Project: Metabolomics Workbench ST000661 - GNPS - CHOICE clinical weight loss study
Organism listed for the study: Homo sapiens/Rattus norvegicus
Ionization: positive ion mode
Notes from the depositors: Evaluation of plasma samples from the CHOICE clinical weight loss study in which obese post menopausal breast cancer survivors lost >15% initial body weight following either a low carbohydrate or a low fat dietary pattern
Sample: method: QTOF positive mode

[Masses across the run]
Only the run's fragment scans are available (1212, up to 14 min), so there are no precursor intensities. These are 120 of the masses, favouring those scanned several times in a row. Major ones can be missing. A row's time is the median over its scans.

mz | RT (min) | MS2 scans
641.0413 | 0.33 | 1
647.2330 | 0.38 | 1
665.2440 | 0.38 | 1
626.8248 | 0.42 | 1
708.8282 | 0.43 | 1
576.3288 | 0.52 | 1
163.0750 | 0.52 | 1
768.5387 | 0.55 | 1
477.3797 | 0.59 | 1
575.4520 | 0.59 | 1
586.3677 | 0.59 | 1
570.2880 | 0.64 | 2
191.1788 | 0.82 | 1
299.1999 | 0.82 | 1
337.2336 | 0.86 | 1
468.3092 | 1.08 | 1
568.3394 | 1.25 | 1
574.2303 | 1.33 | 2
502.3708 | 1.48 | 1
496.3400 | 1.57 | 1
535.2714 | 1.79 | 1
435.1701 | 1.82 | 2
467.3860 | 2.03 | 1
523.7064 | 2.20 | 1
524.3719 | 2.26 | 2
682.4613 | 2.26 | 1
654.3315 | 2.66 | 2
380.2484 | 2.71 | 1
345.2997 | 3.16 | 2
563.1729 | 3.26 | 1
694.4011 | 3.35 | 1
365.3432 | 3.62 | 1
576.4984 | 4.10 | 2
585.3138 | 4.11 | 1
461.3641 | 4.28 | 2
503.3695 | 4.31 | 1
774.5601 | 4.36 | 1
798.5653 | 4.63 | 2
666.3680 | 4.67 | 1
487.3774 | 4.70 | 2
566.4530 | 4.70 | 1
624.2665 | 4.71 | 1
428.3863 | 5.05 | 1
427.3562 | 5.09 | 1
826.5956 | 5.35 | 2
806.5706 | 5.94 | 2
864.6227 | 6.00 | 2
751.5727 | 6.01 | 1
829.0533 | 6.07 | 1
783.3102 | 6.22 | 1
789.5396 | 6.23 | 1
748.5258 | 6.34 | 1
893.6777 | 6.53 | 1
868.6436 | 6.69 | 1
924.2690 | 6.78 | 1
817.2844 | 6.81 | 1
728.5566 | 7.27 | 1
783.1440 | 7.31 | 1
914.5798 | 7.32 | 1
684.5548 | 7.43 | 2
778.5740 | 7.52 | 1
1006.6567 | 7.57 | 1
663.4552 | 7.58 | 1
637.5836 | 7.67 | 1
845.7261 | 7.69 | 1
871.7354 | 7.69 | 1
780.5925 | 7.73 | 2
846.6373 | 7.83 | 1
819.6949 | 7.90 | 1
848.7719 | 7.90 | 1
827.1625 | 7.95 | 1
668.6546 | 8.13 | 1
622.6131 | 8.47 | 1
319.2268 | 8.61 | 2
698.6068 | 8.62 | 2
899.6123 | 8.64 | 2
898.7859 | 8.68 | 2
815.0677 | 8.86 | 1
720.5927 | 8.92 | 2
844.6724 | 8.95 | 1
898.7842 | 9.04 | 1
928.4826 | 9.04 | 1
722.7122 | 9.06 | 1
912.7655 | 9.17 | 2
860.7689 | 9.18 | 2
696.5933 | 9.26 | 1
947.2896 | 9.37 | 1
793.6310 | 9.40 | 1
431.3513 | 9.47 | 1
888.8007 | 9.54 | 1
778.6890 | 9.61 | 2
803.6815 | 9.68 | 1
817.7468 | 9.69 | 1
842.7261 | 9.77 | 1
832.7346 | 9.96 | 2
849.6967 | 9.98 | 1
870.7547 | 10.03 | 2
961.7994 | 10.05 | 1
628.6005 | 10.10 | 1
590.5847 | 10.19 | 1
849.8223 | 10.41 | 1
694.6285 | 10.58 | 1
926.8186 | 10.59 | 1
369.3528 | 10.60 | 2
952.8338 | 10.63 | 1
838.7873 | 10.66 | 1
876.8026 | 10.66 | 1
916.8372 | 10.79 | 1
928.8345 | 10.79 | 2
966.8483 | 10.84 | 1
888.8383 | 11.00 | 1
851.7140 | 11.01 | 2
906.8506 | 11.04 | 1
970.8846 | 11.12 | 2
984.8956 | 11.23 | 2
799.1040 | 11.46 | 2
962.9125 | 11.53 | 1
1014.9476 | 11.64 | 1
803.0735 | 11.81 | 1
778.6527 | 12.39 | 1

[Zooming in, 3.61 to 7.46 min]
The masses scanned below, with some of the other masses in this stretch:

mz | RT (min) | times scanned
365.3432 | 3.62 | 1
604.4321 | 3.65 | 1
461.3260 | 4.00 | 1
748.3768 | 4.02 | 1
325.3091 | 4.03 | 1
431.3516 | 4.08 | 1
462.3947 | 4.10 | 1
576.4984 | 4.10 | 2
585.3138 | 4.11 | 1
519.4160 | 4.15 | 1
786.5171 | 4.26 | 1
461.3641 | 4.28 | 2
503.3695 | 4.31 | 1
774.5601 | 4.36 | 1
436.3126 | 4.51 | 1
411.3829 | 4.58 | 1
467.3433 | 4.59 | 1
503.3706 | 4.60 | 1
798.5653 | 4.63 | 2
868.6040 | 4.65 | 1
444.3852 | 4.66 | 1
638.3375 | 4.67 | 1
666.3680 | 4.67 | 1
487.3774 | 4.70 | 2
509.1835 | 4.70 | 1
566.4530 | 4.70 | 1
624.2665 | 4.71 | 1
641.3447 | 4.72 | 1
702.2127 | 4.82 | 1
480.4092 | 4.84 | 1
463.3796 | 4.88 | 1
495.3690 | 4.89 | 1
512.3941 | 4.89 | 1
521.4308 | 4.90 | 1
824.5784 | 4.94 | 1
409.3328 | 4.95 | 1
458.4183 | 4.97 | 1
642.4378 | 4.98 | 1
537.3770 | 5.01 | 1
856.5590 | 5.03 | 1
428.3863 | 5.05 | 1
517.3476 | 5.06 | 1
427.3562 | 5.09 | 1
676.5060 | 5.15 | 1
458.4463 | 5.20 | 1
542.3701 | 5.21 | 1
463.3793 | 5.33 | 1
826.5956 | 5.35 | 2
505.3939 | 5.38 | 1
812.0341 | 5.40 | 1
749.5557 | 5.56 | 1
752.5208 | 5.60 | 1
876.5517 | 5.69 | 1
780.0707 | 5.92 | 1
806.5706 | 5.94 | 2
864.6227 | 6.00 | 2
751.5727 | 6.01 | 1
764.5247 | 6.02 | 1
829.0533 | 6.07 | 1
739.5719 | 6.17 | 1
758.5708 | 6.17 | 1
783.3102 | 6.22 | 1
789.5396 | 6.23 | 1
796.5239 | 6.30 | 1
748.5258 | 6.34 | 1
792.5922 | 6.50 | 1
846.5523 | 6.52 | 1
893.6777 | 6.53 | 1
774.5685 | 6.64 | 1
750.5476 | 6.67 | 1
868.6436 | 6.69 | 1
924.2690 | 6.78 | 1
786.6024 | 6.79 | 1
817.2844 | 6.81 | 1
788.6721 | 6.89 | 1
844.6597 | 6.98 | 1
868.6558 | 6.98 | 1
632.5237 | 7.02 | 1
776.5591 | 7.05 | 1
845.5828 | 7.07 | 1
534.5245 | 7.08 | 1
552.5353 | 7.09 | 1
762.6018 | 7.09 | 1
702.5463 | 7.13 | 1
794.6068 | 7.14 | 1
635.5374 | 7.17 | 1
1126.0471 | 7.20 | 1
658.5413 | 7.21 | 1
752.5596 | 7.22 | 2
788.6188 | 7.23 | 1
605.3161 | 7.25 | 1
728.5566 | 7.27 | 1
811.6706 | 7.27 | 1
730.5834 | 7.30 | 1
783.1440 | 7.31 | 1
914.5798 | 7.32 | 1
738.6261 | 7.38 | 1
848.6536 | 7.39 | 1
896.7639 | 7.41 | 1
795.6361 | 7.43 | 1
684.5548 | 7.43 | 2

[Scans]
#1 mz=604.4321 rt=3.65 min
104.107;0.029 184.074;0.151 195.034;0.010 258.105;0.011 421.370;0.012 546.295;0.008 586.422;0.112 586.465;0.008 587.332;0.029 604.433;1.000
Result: Lipid: LPC 24:2 (C32H62NO7P, [M+H]+).
Peaks: m/z 604.433 precursor; m/z 586.422 C32H61NO6P+ loss of H2O; m/z 184.074 C5H15NO4P+; m/z 104.107 C5H14NO+

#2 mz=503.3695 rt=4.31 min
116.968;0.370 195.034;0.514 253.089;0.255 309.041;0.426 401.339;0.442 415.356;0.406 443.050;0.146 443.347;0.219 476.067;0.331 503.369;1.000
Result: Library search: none. Formula: undetermined. Precursor loses C2H4O2 to 443.347.

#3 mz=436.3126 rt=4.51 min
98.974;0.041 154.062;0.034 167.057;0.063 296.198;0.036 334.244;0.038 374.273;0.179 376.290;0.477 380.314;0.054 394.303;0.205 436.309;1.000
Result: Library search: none. Formula: undetermined. Precursor loses C2H2O to 394.303, C2H4O2 to 376.290.

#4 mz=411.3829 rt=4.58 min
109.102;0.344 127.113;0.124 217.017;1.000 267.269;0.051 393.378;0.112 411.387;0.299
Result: Best ion formula, uncertain: C26H51O3+.

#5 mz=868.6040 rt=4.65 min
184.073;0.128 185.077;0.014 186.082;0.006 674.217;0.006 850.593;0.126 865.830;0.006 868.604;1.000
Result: A weak lead: PC 40:5;O2, C48H86NO10P, [M+H]+.
Peaks: m/z 868.604 precursor; m/z 850.593 C48H85NO9P+ loss of H2O; m/z 184.073 C5H15NO4P+

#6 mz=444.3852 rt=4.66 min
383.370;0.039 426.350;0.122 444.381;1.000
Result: Best ion formula, uncertain: C29H50NO2+. Another ion of the same compound would help confirm this.
Peaks: m/z 444.381 precursor; m/z 426.350 C29H46O2+•; m/z 383.370 C28H47+ loss of CH3NO2

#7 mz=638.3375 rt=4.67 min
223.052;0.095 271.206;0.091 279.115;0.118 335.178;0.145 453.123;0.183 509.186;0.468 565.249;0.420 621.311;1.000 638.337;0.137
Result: Best ion formula, uncertain: C33H54NO7P2+.
Peaks: m/z 638.337 precursor; m/z 621.311 C33H51O7P2+ loss of NH3; m/z 565.249 C29H43O7P2+ loss of C4H11N; m/z 509.186 C25H35O7P2+; m/z 453.123 C21H27O7P2+; m/z 279.115 C15H20O3P+; m/z 271.206 C19H27O+; m/z 223.052 C11H12O3P+
Possible structures for C33H50O7P2 [M+NH4]+ (probability): CC(C)(C)c1ccc(OP2OCC3(CO2)COP(=O)(Oc2ccc(C(C)(C)C)cc2C(C)(C)C)OC3)c(C(C)(C)C)c1, p=0.39; none of these, p=0.61

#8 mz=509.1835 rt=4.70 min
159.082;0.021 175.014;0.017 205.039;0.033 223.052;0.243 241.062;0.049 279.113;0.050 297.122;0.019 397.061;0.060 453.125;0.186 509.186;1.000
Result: Likely metal adduct ion.

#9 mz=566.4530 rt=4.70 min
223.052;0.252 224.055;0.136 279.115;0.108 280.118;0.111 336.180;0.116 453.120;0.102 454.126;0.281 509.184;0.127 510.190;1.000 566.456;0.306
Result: Best ion formula, uncertain: C30H65NO6P+.

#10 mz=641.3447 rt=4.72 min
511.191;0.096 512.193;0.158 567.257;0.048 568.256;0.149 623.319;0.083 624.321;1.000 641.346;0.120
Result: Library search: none. Formula: undetermined.

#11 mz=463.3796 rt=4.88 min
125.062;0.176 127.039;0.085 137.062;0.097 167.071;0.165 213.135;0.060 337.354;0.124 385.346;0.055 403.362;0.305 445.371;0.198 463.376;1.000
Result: Best ion formula, uncertain: C29H51O4+. This scan alone may not settle the call.

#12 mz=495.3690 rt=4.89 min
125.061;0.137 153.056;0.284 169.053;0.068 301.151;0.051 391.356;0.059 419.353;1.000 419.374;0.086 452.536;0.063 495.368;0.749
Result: Best ion formula, uncertain: C29H51O6+. This scan alone may not settle the call.
Peaks: m/z 495.368 precursor; m/z 419.353 C27H47O3+ loss of C2H4O3; m/z 391.356 C26H47O2+; m/z 125.061 C7H9O2+

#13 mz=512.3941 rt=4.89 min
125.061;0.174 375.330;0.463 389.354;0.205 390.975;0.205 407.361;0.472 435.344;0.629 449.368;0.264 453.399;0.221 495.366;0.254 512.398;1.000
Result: The ion is C29H54NO6+. This scan alone may not settle the call.

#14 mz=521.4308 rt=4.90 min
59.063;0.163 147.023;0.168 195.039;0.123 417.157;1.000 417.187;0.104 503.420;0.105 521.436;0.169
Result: Best ion formula, uncertain: C31H57N2O4+. Another ion of the same compound would help confirm this.

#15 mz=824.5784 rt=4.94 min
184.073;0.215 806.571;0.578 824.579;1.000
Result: Best ion formula, uncertain: C46H83NO9P+.
Peaks: m/z 824.579 precursor; m/z 806.571 C46H81NO8P+ loss of H2O; m/z 184.073 C5H15NO4P+

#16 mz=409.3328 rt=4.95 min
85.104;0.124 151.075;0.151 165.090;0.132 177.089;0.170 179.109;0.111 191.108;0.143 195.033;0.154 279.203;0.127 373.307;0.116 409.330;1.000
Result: Best ion formula, uncertain: C25H45O4+. This scan alone may not settle the call.

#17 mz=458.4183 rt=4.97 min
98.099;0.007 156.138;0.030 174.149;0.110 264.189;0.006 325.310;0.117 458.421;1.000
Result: Ion C27H56NO4+, likely [M+H]+ of C27H55NO4; structure open. This scan alone may not settle the call.
Peaks: m/z 458.421 precursor; m/z 325.310 C21H41O2+; m/z 174.149 C9H20NO2+; m/z 156.138 C9H18NO+

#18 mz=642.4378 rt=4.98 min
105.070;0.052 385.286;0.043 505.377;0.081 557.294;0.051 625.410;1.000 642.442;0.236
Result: Best ion formula, uncertain: C38H60NO7+.
Peaks: m/z 642.442 precursor; m/z 625.410 C38H57O7+ loss of NH3; m/z 105.070 C8H9+
Possible structures for C38H56O7 [M+NH4]+ (probability): CCCCCCCCCCCCCCCC(=O)OCC(O)C1OC(c2ccc(C)cc2)OC2COC(c3ccc(C)cc3)OC21 (in silico), p=0.10; none of these, p=0.90

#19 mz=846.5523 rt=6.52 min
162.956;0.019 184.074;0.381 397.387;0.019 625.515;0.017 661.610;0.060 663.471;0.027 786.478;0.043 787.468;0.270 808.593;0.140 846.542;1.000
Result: Ion C44H81NO12P+, likely [M+H]+ of C44H80NO12P; structure open.

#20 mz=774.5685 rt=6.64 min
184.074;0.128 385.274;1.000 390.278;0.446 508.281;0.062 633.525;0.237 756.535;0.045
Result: A weak lead: PS O-36:2, C42H80NO9P, [M+H]+.
Peaks: m/z 184.074 C5H15NO4P+

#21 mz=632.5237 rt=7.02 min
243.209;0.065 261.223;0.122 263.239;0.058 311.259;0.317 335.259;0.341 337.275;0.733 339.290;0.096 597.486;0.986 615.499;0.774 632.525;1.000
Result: Ion C39H70NO5+, likely [M+NH4]+ of C39H66O5; structure open. Likely class: Glycerolipids.
Peaks: m/z 632.525 precursor; m/z 615.499 C39H67O5+ loss of NH3; m/z 597.486 C39H65O4+ loss of H2O + NH3; m/z 339.290 C21H39O3+; m/z 337.275 C21H37O3+; m/z 335.259 C21H35O3+; m/z 311.259 C19H35O3+; m/z 261.223 C18H29O+

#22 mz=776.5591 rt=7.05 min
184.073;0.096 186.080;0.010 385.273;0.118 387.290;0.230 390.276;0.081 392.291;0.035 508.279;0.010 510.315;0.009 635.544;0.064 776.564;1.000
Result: The ion is C45H79NO7P+. Likely class: Glycerophospholipids.
Peaks: m/z 776.564 precursor; m/z 635.544 C43H71O3+; m/z 392.291 C20H43NO4P+; m/z 390.276 C20H41NO4P+; m/z 387.290 C25H39O3+; m/z 184.073 C5H15NO4P+

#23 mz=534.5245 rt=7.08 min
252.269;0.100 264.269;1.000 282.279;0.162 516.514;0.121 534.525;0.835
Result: The ion is C35H68NO2+. Likely class: Sphingolipids.
Peaks: m/z 534.525 precursor; m/z 516.514 C35H66NO+ loss of H2O; m/z 282.279 C18H36NO+; m/z 264.269 C18H34N+; m/z 252.269 C17H34N+

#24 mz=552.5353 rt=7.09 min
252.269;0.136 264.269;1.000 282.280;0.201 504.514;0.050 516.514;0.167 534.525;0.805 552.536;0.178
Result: The fragments point to ceramide: Cer 18:1;O2/17:0, C35H69NO3, [M+H]+. Double-bond positions are not determined.
Peaks: m/z 552.536 precursor; m/z 534.525 C35H68NO2+ loss of H2O; m/z 516.514 C35H66NO+ loss of 2 H2O; m/z 504.514 C34H66NO+ loss of CH4O2; m/z 282.280 C18H36NO+; m/z 264.269 C18H34N+; m/z 252.269 C17H34N+

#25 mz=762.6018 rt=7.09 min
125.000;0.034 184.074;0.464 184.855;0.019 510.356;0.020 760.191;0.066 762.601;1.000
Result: [M+H]+ of PC 34:0, C42H84NO8P (rule-based lipid annotation). Only the total of carbons and double bonds is known.
Peaks: m/z 762.601 precursor; m/z 510.356 C25H53NO7P+; m/z 184.074 C5H15NO4P+; m/z 125.000 C2H6O4P+

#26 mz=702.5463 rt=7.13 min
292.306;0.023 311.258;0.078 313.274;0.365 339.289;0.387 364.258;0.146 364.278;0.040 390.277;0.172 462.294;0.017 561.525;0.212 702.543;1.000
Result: Ion C39H77NO7P+, likely [M+H]+ of C39H76NO7P; structure open. Likely class: Glycerophospholipids.
Peaks: m/z 702.543 precursor; m/z 561.525 C37H69O3+; m/z 390.277 C20H41NO4P+; m/z 339.289 C21H39O3+; m/z 313.274 C19H37O3+; m/z 311.258 C19H35O3+

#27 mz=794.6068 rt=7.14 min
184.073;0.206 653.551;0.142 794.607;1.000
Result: [M+H]+ of PC O-38:5, C46H84NO7P (rule-based lipid annotation).
Peaks: m/z 794.607 precursor; m/z 184.073 C5H15NO4P+

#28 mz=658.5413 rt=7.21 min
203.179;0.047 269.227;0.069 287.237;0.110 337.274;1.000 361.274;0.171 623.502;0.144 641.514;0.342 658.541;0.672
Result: Level 3: DG 18:2_20:4 | C41H68O5 | [M+NH4]+.
Peaks: m/z 658.541 precursor; m/z 641.514 C41H69O5+ loss of NH3; m/z 623.502 C41H67O4+ loss of H2O + NH3; m/z 361.274 C23H37O3+; m/z 337.274 C21H37O3+; m/z 287.237 C20H31O+; m/z 269.227 C20H29+; m/z 203.179 C15H23+

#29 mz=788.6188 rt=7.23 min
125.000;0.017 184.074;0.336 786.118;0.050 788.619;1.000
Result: Lipid: PC 36:1 (C44H86NO8P, [M+H]+).
Peaks: m/z 788.619 precursor; m/z 184.074 C5H15NO4P+; m/z 125.000 C2H6O4P+

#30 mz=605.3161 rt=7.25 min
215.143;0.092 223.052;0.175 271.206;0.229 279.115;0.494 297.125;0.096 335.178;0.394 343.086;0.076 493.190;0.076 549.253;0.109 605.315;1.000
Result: Level 3: C33H50O6P2 | [M+H]+ | Bis (2,4-di-tert-butylphenyl) pentaerythritol diphosphite or isomer | CC(C)(C)c1ccc(OP2OCC3(CO2)COP(Oc2ccc(C(C)(C)C)cc2C(C)(C)C)OC3)c(C(C)(C)C)c1.
Peaks: m/z 605.315 precursor; m/z 335.178 C19H28O3P+; m/z 279.115 C15H20O3P+; m/z 271.206 C19H27O+; m/z 223.052 C11H12O3P+; m/z 215.143 C15H19O+

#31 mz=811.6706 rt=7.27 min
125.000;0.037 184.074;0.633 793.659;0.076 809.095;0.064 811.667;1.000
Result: [M+H]+ of SM 42:3;O2, C47H91N2O6P (rule-based lipid annotation).
Peaks: m/z 811.667 precursor; m/z 793.659 C47H90N2O5P+ loss of H2O; m/z 184.074 C5H15NO4P+; m/z 125.000 C2H6O4P+

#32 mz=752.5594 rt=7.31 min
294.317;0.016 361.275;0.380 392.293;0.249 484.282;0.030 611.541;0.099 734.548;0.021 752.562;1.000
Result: [M+H]+ of PE O-38:5, C43H78NO7P.
Peaks: m/z 752.562 precursor; m/z 734.548 C43H77NO6P+ loss of H2O; m/z 611.541 C41H71O3+; m/z 484.282 C25H43NO6P+; m/z 361.275 C23H37O3+; m/z 294.317 C20H40N+

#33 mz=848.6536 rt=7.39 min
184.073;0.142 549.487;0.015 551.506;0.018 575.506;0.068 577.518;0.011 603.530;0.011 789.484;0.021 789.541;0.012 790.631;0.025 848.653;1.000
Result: ether phosphatidylcholine; PC O-42:6; C50H90NO7P; [M+H]+.
Peaks: m/z 848.653 precursor; m/z 577.518 C37H69O4+; m/z 575.506 C37H67O4+; m/z 551.506 C35H67O4+; m/z 549.487 C35H65O4+; m/z 184.073 C5H15NO4P+

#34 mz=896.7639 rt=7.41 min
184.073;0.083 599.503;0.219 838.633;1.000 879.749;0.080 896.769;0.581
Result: Best ion formula, uncertain: C55H103NNaO6+. Another ion of the same compound would help confirm this.

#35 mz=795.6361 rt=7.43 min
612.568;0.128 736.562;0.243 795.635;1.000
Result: Ion C44H89N2NaO6P+, likely [M+Na]+ of C44H89N2O6P; structure open. Likely class: Sphingolipids.
Peaks: m/z 795.635 precursor; m/z 736.562 C41H80NNaO6P+ loss of C3H9N

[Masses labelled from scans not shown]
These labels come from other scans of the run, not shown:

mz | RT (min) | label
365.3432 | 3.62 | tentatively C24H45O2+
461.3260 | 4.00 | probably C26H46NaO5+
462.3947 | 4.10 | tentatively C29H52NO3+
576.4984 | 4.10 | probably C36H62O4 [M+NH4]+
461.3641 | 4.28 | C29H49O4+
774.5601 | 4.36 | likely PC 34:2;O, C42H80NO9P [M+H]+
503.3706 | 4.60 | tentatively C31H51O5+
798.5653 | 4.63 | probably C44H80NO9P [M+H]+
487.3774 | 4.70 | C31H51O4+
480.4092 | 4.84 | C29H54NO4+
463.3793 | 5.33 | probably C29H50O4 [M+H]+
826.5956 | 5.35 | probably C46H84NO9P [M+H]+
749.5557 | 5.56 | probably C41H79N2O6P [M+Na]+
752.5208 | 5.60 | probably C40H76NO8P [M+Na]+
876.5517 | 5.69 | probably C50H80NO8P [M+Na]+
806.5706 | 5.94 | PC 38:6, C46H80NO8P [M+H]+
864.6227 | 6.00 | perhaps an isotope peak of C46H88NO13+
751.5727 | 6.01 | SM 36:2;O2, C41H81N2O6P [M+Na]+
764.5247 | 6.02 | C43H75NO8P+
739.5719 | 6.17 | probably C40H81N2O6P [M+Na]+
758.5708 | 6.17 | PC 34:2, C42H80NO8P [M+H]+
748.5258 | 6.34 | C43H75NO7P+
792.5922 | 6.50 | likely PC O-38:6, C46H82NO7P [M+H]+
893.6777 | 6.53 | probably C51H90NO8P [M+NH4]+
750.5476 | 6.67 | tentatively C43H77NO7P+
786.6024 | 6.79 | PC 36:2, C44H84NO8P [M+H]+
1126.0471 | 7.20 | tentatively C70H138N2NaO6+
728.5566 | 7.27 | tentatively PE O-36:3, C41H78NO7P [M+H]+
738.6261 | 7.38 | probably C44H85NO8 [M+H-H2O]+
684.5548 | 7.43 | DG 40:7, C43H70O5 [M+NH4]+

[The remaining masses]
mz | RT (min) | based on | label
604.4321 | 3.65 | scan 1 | LPC 24:2, C32H62NO7P [M+H]+
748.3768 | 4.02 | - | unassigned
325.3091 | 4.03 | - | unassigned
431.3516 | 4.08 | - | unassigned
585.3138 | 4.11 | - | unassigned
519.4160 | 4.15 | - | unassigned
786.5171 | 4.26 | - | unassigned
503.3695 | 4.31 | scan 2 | unassigned
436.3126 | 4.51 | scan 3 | unassigned
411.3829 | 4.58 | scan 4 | tentatively C26H51O3+
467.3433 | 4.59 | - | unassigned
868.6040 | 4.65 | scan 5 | tentatively PC 40:5;O2, C48H86NO10P [M+H]+
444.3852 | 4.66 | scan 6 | tentatively C29H50NO2+
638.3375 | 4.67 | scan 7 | tentatively C33H54NO7P2+
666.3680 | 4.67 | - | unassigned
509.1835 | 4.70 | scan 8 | probably a metal adduct ion
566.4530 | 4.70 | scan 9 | tentatively C30H65NO6P+
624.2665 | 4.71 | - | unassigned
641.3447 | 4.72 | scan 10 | unassigned
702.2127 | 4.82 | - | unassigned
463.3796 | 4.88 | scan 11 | tentatively C29H51O4+
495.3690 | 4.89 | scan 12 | tentatively C29H51O6+
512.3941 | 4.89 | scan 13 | probably C29H54NO6+
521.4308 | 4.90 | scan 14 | tentatively C31H57N2O4+
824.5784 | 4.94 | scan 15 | tentatively C46H83NO9P+
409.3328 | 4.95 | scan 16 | tentatively C25H45O4+
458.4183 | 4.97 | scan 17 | probably C27H55NO4 [M+H]+
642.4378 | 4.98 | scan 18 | tentatively C38H60NO7+
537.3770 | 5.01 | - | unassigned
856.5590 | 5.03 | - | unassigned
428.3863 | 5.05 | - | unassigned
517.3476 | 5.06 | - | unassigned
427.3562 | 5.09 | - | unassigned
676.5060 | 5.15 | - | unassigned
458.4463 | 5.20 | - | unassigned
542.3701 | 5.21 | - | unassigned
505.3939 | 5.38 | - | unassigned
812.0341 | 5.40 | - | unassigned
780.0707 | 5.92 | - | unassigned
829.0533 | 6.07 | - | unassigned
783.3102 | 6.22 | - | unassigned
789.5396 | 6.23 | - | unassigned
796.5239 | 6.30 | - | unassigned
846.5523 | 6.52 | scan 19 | probably C44H80NO12P [M+H]+
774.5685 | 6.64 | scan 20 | tentatively PS O-36:2, C42H80NO9P [M+H]+
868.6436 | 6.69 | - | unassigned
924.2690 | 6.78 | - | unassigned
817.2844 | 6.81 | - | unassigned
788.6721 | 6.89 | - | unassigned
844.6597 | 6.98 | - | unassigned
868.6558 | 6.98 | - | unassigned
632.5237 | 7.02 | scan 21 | probably C39H66O5 [M+NH4]+
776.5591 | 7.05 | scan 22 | C45H79NO7P+
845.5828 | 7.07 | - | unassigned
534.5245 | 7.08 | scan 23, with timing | probably [M+H-H2O]+ of the molecule that gives 552.5353 (Cer 18:1;O2/17:0)
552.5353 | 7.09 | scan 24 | Cer 18:1;O2/17:0, C35H69NO3 [M+H]+
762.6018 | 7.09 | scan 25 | PC 34:0, C42H84NO8P [M+H]+
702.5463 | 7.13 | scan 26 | probably C39H76NO7P [M+H]+
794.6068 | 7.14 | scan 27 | PC O-38:5, C46H84NO7P [M+H]+
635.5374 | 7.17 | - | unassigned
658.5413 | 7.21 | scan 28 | DG 18:2_20:4, C41H68O5 [M+NH4]+
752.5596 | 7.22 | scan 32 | PE O-38:5, C43H78NO7P [M+H]+
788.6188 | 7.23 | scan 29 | PC 36:1, C44H86NO8P [M+H]+
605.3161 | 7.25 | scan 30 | tentatively Bis (2,4-di-tert-butylphenyl) pentaerythritol diphosphite or an isomer, C33H50O6P2 [M+H]+, usually a lab contaminant
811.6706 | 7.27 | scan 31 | SM 42:3;O2, C47H91N2O6P [M+H]+
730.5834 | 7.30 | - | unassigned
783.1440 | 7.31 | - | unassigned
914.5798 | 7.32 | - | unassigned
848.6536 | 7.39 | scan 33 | PC O-42:6, C50H90NO7P [M+H]+
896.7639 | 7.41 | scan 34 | tentatively C55H103NNaO6+
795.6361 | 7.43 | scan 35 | probably C44H89N2O6P [M+Na]+

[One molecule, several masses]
- At 7.09 min, 2 masses probably come from one molecule, Cer 18:1;O2/17:0 (C35H69NO3): 552.5353 [M+H]+ and 534.5245 [M+H-H2O]+.